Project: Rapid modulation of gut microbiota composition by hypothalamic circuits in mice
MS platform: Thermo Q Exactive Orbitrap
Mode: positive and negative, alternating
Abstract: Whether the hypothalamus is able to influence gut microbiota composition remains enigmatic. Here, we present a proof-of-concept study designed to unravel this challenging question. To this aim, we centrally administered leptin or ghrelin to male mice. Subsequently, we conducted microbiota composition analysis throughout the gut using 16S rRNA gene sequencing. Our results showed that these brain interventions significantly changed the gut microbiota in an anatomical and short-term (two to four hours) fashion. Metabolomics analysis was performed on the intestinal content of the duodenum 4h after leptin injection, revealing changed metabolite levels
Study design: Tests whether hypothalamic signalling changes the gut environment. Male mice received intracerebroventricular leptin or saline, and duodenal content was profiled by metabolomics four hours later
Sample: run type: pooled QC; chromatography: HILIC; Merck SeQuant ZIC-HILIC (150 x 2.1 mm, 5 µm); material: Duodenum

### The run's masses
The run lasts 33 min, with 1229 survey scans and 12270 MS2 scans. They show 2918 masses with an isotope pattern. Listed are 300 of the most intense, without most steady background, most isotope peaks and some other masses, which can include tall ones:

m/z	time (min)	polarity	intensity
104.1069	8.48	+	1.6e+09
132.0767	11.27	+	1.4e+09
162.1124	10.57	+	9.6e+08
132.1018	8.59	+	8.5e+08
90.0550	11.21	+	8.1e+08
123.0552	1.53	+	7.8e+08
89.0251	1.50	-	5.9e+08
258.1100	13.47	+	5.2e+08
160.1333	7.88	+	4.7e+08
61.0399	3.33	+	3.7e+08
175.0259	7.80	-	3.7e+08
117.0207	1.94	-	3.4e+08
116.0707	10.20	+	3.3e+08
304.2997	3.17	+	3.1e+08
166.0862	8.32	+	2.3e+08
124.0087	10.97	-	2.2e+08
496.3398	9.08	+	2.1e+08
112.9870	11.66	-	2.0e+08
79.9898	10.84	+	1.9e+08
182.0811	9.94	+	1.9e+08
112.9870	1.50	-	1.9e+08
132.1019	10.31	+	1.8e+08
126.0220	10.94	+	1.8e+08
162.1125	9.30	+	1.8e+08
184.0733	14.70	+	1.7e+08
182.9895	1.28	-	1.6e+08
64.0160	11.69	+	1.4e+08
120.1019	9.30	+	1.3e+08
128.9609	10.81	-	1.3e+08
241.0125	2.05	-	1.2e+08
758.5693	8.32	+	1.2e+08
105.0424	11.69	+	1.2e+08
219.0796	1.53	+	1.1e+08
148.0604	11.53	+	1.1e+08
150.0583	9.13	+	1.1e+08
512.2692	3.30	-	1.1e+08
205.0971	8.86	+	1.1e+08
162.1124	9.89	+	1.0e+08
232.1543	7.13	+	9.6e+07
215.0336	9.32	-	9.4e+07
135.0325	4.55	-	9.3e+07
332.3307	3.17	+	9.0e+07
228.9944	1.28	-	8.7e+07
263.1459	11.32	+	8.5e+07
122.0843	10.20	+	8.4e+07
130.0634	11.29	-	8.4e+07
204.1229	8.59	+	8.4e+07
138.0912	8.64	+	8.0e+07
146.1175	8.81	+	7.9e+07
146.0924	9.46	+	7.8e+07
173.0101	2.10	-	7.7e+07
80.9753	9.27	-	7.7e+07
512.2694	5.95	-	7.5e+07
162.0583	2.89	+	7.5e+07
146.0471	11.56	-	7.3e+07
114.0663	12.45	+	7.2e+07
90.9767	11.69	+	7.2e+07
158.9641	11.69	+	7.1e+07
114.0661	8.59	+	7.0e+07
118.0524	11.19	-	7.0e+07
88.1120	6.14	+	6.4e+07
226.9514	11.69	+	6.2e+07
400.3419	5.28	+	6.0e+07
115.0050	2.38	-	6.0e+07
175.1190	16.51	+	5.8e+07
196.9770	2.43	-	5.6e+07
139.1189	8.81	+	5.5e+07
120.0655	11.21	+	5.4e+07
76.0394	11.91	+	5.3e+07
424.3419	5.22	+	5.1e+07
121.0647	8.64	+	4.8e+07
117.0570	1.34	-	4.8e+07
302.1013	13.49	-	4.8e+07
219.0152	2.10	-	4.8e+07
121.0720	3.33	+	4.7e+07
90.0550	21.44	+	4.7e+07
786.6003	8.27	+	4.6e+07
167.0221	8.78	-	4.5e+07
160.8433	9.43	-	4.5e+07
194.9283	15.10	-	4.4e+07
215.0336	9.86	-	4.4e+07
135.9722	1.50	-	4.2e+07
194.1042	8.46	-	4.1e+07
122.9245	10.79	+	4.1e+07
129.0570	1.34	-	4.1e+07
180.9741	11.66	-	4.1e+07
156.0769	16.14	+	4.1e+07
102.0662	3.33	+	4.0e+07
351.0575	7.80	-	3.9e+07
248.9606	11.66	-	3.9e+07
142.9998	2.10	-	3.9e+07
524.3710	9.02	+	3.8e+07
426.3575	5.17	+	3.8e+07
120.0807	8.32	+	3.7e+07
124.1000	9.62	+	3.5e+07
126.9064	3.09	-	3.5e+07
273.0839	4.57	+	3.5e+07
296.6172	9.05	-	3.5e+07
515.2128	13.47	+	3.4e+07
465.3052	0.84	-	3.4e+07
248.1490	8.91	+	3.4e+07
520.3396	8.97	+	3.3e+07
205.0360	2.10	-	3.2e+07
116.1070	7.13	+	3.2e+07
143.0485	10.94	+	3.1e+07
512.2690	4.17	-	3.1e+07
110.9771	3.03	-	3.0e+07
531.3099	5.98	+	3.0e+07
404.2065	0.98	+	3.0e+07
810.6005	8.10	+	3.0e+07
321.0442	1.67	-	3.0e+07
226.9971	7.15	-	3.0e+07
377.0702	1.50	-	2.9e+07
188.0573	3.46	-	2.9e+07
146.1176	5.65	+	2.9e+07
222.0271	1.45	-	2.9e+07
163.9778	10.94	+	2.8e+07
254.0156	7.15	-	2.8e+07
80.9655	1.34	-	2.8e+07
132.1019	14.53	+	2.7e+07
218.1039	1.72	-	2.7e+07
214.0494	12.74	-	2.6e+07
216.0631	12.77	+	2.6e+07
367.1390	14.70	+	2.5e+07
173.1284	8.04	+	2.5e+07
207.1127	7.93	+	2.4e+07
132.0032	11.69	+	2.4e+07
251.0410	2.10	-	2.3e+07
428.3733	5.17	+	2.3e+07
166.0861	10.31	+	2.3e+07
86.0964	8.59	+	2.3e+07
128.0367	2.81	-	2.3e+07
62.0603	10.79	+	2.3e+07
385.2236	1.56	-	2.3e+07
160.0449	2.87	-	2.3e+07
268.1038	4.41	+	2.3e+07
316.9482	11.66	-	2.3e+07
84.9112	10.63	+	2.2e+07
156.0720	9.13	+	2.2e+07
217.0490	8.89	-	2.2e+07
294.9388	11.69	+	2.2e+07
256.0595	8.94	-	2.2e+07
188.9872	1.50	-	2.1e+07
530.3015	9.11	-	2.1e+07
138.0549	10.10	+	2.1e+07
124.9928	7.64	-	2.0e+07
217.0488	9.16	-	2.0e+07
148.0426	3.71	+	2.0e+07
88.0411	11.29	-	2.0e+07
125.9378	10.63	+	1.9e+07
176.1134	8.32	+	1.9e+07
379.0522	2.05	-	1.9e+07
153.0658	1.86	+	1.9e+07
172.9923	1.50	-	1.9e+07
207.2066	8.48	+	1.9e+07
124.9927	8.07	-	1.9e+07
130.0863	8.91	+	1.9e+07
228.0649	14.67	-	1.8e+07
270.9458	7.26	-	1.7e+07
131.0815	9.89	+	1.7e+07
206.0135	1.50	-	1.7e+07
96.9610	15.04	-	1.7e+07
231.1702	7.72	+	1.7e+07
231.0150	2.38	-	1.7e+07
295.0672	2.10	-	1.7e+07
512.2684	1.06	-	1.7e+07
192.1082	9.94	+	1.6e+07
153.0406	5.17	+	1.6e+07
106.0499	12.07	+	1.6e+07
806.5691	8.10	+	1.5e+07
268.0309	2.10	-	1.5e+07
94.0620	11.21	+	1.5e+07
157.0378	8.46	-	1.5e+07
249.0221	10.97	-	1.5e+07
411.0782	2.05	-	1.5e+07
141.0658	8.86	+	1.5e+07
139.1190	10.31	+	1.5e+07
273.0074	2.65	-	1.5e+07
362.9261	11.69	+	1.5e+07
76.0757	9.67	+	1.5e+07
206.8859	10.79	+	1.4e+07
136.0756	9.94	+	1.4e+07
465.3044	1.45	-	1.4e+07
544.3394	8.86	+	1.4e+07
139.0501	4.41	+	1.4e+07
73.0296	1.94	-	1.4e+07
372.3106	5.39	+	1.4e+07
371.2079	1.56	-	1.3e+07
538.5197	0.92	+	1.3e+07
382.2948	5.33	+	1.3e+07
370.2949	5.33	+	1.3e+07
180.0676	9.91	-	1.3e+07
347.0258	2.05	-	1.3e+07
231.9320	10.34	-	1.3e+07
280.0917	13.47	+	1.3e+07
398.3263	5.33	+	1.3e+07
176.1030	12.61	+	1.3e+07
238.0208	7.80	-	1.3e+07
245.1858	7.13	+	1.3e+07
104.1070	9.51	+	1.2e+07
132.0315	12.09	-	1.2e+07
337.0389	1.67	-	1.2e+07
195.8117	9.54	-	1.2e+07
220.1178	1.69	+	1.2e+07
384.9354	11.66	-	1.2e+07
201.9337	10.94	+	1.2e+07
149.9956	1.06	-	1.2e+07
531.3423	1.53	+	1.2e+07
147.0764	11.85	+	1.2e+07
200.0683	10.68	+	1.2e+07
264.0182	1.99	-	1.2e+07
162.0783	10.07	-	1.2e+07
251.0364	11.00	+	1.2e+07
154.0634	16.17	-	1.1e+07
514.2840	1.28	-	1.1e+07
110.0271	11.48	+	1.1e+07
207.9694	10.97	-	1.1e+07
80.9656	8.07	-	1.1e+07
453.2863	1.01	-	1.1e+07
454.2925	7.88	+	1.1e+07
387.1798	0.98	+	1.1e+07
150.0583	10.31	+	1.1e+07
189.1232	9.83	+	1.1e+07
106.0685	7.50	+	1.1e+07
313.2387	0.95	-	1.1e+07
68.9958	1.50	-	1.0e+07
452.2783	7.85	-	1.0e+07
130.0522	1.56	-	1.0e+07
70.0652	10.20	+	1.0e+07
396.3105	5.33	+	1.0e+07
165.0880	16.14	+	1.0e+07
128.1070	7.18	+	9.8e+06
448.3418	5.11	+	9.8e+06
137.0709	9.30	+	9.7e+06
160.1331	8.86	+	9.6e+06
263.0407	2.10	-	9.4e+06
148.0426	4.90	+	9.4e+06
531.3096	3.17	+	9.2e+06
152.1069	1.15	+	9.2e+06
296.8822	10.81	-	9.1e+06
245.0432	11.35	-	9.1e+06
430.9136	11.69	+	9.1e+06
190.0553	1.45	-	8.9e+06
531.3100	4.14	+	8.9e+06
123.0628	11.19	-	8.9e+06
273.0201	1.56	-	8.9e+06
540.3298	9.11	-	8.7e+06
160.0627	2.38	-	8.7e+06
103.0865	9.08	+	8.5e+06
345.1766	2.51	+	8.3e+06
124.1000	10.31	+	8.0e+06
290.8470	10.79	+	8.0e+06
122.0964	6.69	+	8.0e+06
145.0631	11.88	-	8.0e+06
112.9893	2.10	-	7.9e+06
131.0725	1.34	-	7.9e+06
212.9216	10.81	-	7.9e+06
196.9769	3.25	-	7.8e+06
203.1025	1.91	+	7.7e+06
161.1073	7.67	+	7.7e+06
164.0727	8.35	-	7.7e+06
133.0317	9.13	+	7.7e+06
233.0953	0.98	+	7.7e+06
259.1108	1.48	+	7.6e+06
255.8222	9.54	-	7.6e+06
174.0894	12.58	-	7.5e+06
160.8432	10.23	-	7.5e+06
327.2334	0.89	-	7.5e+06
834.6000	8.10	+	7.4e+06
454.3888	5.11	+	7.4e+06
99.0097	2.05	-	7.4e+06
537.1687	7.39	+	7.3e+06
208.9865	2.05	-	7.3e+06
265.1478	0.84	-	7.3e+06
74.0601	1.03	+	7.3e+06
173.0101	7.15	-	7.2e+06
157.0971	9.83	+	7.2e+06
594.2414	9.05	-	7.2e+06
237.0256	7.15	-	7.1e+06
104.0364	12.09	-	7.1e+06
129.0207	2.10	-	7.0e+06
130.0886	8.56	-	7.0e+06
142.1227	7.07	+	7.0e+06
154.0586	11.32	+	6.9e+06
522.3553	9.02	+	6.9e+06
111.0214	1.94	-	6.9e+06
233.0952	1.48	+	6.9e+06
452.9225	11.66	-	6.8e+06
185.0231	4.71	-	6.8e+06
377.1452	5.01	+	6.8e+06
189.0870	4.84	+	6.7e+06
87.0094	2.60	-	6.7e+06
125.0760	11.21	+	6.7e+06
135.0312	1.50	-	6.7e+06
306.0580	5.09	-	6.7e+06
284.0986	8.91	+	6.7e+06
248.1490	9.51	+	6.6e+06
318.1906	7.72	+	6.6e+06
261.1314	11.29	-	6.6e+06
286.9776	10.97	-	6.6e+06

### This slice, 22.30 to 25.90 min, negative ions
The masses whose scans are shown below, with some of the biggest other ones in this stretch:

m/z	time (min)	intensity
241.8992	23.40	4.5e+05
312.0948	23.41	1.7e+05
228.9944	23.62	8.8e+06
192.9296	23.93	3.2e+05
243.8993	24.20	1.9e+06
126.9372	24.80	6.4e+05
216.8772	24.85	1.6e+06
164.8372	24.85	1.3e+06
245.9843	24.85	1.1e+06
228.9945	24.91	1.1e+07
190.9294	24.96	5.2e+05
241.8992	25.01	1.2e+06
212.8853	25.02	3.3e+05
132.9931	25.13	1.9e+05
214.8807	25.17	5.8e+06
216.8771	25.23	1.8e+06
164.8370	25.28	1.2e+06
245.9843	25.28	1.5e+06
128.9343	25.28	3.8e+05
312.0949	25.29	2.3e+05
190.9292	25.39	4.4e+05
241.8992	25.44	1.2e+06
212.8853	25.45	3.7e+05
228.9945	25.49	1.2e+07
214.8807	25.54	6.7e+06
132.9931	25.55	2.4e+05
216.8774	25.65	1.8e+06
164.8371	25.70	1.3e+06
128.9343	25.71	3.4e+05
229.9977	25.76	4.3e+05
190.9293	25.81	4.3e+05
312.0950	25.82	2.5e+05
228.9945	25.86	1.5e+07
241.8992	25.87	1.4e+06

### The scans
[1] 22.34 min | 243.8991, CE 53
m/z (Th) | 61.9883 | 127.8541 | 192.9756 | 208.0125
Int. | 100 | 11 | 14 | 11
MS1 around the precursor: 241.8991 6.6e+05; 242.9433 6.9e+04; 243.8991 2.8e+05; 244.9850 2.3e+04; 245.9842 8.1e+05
Reads as inorganic or metal-containing ion. A better scan would help confirm this.

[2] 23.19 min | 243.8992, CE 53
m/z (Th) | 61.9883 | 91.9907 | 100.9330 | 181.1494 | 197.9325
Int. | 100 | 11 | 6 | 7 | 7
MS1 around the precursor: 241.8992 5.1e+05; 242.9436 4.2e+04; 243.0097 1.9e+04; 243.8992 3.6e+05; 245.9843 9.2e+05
Reads as inorganic or metal-containing ion. A better scan would help confirm this.

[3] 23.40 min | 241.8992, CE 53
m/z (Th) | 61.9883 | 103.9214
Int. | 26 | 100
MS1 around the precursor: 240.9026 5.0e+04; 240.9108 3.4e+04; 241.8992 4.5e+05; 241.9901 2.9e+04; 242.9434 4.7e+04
Reads as inorganic or metal-containing ion.

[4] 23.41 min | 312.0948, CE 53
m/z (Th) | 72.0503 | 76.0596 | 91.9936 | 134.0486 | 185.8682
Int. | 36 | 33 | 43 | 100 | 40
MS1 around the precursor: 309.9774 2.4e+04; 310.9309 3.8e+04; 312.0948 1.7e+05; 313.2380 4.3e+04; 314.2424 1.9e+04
Tentatively Adenosine, Nc1ncnc2c1ncn2C1OC(CO)C(O)C1O or a related isomer (C10H13N5O4, [M+HCOO]-). Much of the strong signal is not assigned to this ion.

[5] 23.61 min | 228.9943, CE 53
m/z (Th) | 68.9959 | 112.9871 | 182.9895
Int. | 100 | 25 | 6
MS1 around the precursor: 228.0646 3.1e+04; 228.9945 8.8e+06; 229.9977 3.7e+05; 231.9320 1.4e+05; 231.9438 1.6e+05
Ion formula probably C4H3F6O4-.
Fragment ions: 68.9959 CF3-; 182.9895 C3HF6O2- (CH2O2 lost)

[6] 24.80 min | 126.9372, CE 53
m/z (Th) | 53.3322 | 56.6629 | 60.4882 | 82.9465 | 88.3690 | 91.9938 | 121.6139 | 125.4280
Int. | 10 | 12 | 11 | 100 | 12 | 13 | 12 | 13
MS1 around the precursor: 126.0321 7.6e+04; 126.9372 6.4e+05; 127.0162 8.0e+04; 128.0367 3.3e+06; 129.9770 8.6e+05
Reads as inorganic or metal-containing ion. A better scan would help confirm this.

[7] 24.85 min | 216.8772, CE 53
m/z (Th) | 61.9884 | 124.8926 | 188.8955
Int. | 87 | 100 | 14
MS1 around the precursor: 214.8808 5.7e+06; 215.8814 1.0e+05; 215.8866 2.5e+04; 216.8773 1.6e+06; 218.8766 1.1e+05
Reads as inorganic or metal-containing ion.

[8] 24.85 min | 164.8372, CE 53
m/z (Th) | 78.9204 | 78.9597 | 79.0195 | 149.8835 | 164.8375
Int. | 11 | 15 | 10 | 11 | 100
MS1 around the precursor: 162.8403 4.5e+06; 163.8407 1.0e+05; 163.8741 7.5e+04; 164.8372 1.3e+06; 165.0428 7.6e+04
Reads as inorganic or metal-containing ion.

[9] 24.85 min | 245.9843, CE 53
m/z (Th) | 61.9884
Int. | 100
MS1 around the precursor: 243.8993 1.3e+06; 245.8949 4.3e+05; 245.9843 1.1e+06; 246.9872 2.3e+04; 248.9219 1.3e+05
Ranked ion formulas (unconfirmed): C4H9NO7PS- 0.23.

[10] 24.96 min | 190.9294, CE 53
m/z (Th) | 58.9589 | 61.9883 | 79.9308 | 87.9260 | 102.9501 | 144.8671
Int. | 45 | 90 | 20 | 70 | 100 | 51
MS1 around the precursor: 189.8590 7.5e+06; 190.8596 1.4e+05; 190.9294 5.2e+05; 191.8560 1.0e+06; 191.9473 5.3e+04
Reads as inorganic or metal-containing ion.

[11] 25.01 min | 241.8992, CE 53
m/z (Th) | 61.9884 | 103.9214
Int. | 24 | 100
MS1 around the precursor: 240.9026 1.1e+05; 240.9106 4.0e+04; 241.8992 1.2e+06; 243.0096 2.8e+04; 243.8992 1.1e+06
Reads as inorganic or metal-containing ion.

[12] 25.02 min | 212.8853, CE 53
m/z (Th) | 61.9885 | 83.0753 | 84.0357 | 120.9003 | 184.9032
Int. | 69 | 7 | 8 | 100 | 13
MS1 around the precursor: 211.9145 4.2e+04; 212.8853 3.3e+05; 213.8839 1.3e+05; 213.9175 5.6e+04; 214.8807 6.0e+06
Reads as inorganic or metal-containing ion. A better scan would help confirm this.

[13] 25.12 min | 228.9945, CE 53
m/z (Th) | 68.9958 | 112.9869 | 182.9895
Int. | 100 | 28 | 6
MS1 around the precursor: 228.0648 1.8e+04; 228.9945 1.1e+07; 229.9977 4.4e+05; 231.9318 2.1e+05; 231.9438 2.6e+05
Ion formula probably C4H3F6O4-.
Fragment ions: 68.9958 CF3-; 182.9895 C3HF6O2- (CH2O2 lost)

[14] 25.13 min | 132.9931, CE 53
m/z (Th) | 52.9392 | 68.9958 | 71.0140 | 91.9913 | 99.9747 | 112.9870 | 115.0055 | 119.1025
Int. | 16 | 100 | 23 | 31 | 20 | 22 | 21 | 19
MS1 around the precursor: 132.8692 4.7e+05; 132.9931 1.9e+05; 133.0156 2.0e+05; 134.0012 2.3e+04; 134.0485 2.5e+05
Small ions: 71.0140 C3H3O2-. The spectrum may be mixed.

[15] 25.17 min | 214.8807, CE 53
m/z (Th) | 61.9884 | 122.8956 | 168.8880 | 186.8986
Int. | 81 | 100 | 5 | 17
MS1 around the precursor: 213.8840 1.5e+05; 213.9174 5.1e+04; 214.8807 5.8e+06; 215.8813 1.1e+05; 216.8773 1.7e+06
Reads as inorganic or metal-containing ion.

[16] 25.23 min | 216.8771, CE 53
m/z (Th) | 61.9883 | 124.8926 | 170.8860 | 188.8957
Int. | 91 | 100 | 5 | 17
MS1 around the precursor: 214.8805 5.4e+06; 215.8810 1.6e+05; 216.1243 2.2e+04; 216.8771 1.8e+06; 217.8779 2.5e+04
Reads as inorganic or metal-containing ion.

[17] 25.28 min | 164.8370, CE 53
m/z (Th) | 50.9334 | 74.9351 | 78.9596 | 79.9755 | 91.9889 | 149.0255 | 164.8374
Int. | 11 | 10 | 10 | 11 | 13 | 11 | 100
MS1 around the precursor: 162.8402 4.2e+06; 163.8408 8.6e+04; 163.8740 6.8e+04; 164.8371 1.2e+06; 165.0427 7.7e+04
Reads as inorganic or metal-containing ion.

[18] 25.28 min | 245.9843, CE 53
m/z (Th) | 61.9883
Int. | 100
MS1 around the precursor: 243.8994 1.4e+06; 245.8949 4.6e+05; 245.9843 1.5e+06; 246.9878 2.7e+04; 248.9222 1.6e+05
Ranked ion formulas (unconfirmed): C4H9NO7PS- 0.74.

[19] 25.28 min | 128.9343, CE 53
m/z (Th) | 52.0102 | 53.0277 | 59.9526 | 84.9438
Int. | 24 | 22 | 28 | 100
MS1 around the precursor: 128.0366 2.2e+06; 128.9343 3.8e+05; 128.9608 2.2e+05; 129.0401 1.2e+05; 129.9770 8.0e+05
Reads as inorganic or metal-containing ion. The spectrum may be mixed.

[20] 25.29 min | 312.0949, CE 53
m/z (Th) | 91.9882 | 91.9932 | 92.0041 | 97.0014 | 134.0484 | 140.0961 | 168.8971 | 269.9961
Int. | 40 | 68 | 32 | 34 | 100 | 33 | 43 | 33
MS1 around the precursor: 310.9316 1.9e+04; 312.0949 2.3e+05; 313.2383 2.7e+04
Tentatively Adenosine, Nc1ncnc2c1ncn2C1OC(CO)C(O)C1O (C10H13N5O4, [M+HCOO]-). Much of the strong signal is not assigned to this ion.

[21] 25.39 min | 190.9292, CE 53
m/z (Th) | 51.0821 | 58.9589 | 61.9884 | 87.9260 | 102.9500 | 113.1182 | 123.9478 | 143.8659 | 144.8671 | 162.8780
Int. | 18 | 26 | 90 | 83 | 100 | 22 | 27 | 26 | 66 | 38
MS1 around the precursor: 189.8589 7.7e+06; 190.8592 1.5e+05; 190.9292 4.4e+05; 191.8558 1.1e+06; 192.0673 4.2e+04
Reads as inorganic or metal-containing ion.

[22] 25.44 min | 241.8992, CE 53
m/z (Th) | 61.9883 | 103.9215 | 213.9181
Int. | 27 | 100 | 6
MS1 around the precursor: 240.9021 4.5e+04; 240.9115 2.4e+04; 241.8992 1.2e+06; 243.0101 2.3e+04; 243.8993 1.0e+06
Reads as inorganic or metal-containing ion.

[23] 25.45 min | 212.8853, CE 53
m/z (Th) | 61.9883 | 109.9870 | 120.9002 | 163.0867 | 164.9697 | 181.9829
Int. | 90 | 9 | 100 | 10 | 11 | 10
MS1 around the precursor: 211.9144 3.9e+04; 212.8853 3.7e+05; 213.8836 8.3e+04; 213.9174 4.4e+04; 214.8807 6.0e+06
Reads as inorganic or metal-containing ion.

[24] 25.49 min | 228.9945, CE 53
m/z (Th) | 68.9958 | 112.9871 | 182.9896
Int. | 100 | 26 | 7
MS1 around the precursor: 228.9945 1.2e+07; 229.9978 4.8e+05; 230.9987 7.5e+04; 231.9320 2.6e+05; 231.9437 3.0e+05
Ion formula probably C4H3F6O4-.
Fragment ions: 68.9958 CF3-; 182.9896 C3HF6O2- (CH2O2 lost)

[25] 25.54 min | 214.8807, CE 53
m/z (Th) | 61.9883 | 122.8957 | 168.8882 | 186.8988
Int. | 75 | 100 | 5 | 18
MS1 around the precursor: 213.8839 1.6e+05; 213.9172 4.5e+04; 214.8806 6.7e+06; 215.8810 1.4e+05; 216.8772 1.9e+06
Reads as inorganic or metal-containing ion.

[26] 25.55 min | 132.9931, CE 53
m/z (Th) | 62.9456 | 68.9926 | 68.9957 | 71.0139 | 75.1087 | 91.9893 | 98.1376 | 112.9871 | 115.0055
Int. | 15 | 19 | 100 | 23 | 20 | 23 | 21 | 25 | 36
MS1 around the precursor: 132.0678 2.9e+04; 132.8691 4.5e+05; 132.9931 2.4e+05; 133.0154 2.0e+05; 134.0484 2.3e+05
Ion formula probably C7HO3-. A better scan would help confirm this. Much of the strong signal is not assigned to this ion. The spectrum may be mixed.

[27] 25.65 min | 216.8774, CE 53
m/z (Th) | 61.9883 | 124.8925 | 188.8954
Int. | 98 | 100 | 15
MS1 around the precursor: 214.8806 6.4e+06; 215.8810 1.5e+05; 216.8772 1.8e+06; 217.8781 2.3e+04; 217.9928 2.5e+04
Reads as inorganic or metal-containing ion.

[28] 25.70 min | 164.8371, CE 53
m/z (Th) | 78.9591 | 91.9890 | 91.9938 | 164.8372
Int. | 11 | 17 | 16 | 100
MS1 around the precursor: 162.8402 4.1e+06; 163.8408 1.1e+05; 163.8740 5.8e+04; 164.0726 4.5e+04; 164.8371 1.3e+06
Reads as inorganic or metal-containing ion. A better scan would help confirm this.

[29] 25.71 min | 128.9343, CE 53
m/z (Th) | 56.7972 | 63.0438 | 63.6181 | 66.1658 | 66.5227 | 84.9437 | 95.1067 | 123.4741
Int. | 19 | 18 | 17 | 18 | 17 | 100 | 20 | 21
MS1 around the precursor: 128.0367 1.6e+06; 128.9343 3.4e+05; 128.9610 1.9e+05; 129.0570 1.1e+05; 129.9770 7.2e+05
Reads as inorganic or metal-containing ion. A better scan would help confirm this. The spectrum may be mixed.

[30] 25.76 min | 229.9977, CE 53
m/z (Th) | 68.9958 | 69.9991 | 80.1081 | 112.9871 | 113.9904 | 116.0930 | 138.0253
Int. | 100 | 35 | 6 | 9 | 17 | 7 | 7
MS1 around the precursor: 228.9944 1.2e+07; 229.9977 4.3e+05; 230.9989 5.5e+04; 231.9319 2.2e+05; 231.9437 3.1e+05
Ion formula probably C4H3F6O4-. The selected precursor is its M+1 isotope peak.

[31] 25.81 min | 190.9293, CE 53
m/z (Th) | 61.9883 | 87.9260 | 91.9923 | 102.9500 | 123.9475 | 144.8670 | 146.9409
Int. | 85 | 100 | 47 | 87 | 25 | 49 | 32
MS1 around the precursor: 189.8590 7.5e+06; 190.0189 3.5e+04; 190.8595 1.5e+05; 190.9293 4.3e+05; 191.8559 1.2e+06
Reads as inorganic or metal-containing ion.

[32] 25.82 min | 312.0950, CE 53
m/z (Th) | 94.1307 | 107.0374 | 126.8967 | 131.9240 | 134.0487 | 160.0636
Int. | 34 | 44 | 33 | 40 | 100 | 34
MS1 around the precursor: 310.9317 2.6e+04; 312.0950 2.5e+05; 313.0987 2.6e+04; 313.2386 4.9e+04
Ion formula probably C11H14N5O6-.
Fragment ions: 134.0487 C7H6N2O-•; 160.0636 C7H6N5-

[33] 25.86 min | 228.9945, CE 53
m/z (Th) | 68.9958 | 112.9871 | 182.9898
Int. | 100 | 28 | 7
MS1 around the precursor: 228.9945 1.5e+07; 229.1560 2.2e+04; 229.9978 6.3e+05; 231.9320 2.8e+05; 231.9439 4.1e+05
Ion formula probably C4H3F6O4-.
Fragment ions: 68.9958 CF3-; 182.9898 C3HF6O2- (CH2O2 lost)

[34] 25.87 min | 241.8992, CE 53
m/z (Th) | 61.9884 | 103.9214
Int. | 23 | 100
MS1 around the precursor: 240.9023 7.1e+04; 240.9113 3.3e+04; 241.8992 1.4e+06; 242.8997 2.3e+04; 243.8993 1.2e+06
Reads as inorganic or metal-containing ion.

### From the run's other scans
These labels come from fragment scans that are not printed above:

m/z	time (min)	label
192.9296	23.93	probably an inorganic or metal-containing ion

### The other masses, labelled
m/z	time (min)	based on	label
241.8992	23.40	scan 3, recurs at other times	probably an inorganic or metal-containing ion (perhaps background, or a peak's tail)
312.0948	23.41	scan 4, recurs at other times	tentatively Adenosine or an isomer, C10H13N5O4 [M+HCOO]- (the spectrum may be mixed) (perhaps background, or a peak's tail)
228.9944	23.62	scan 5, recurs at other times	tentatively C4H3F6O4- (perhaps background, or a peak's tail)
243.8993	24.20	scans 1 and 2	probably an inorganic or metal-containing ion
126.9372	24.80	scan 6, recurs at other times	probably an inorganic or metal-containing ion (perhaps background, or a peak's tail)
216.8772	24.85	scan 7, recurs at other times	probably an inorganic or metal-containing ion (perhaps background, or a peak's tail)
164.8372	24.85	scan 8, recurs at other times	probably an inorganic or metal-containing ion (perhaps background, or a peak's tail)
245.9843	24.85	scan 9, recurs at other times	unassigned (perhaps background, or a peak's tail)
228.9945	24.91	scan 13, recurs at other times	tentatively C4H3F6O4- (perhaps background, or a peak's tail)
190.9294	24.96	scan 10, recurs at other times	probably an inorganic or metal-containing ion (perhaps background, or a peak's tail)
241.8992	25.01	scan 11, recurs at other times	probably an inorganic or metal-containing ion (perhaps background, or a peak's tail)
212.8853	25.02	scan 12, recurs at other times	probably an inorganic or metal-containing ion (perhaps background, or a peak's tail)
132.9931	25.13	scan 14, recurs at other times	unassigned (perhaps background, or a peak's tail)
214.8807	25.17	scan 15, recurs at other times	probably an inorganic or metal-containing ion (perhaps background, or a peak's tail)
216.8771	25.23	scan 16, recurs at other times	probably an inorganic or metal-containing ion (perhaps background, or a peak's tail)
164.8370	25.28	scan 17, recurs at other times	probably an inorganic or metal-containing ion (perhaps background, or a peak's tail)
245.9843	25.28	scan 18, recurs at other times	unassigned (perhaps background, or a peak's tail)
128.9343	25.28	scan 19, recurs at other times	probably an inorganic or metal-containing ion (perhaps background, or a peak's tail)
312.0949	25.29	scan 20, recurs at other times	tentatively Adenosine, C10H13N5O4 [M+HCOO]- (the spectrum may be mixed) (perhaps background, or a peak's tail)
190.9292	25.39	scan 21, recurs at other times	probably an inorganic or metal-containing ion (perhaps background, or a peak's tail)
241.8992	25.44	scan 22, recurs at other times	probably an inorganic or metal-containing ion (perhaps background, or a peak's tail)
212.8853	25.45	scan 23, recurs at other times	probably an inorganic or metal-containing ion (perhaps background, or a peak's tail)
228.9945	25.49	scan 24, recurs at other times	tentatively C4H3F6O4- (perhaps background, or a peak's tail)
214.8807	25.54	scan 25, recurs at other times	probably an inorganic or metal-containing ion (perhaps background, or a peak's tail)
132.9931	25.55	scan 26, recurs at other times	tentatively C7HO3- (the spectrum may be mixed) (perhaps background, or a peak's tail)
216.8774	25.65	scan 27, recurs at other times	probably an inorganic or metal-containing ion (perhaps background, or a peak's tail)
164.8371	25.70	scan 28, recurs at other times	probably an inorganic or metal-containing ion (perhaps background, or a peak's tail)
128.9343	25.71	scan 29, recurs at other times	probably an inorganic or metal-containing ion (perhaps background, or a peak's tail)
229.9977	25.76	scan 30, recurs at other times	perhaps an isotope peak of C4H3F6O4- (perhaps background, or a peak's tail)
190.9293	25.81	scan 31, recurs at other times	probably an inorganic or metal-containing ion (perhaps background, or a peak's tail)
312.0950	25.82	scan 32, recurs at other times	tentatively C11H14N5O6- (perhaps background, or a peak's tail)
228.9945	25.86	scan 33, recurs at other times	tentatively C4H3F6O4- (perhaps background, or a peak's tail)
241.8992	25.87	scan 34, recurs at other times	probably an inorganic or metal-containing ion (perhaps background, or a peak's tail)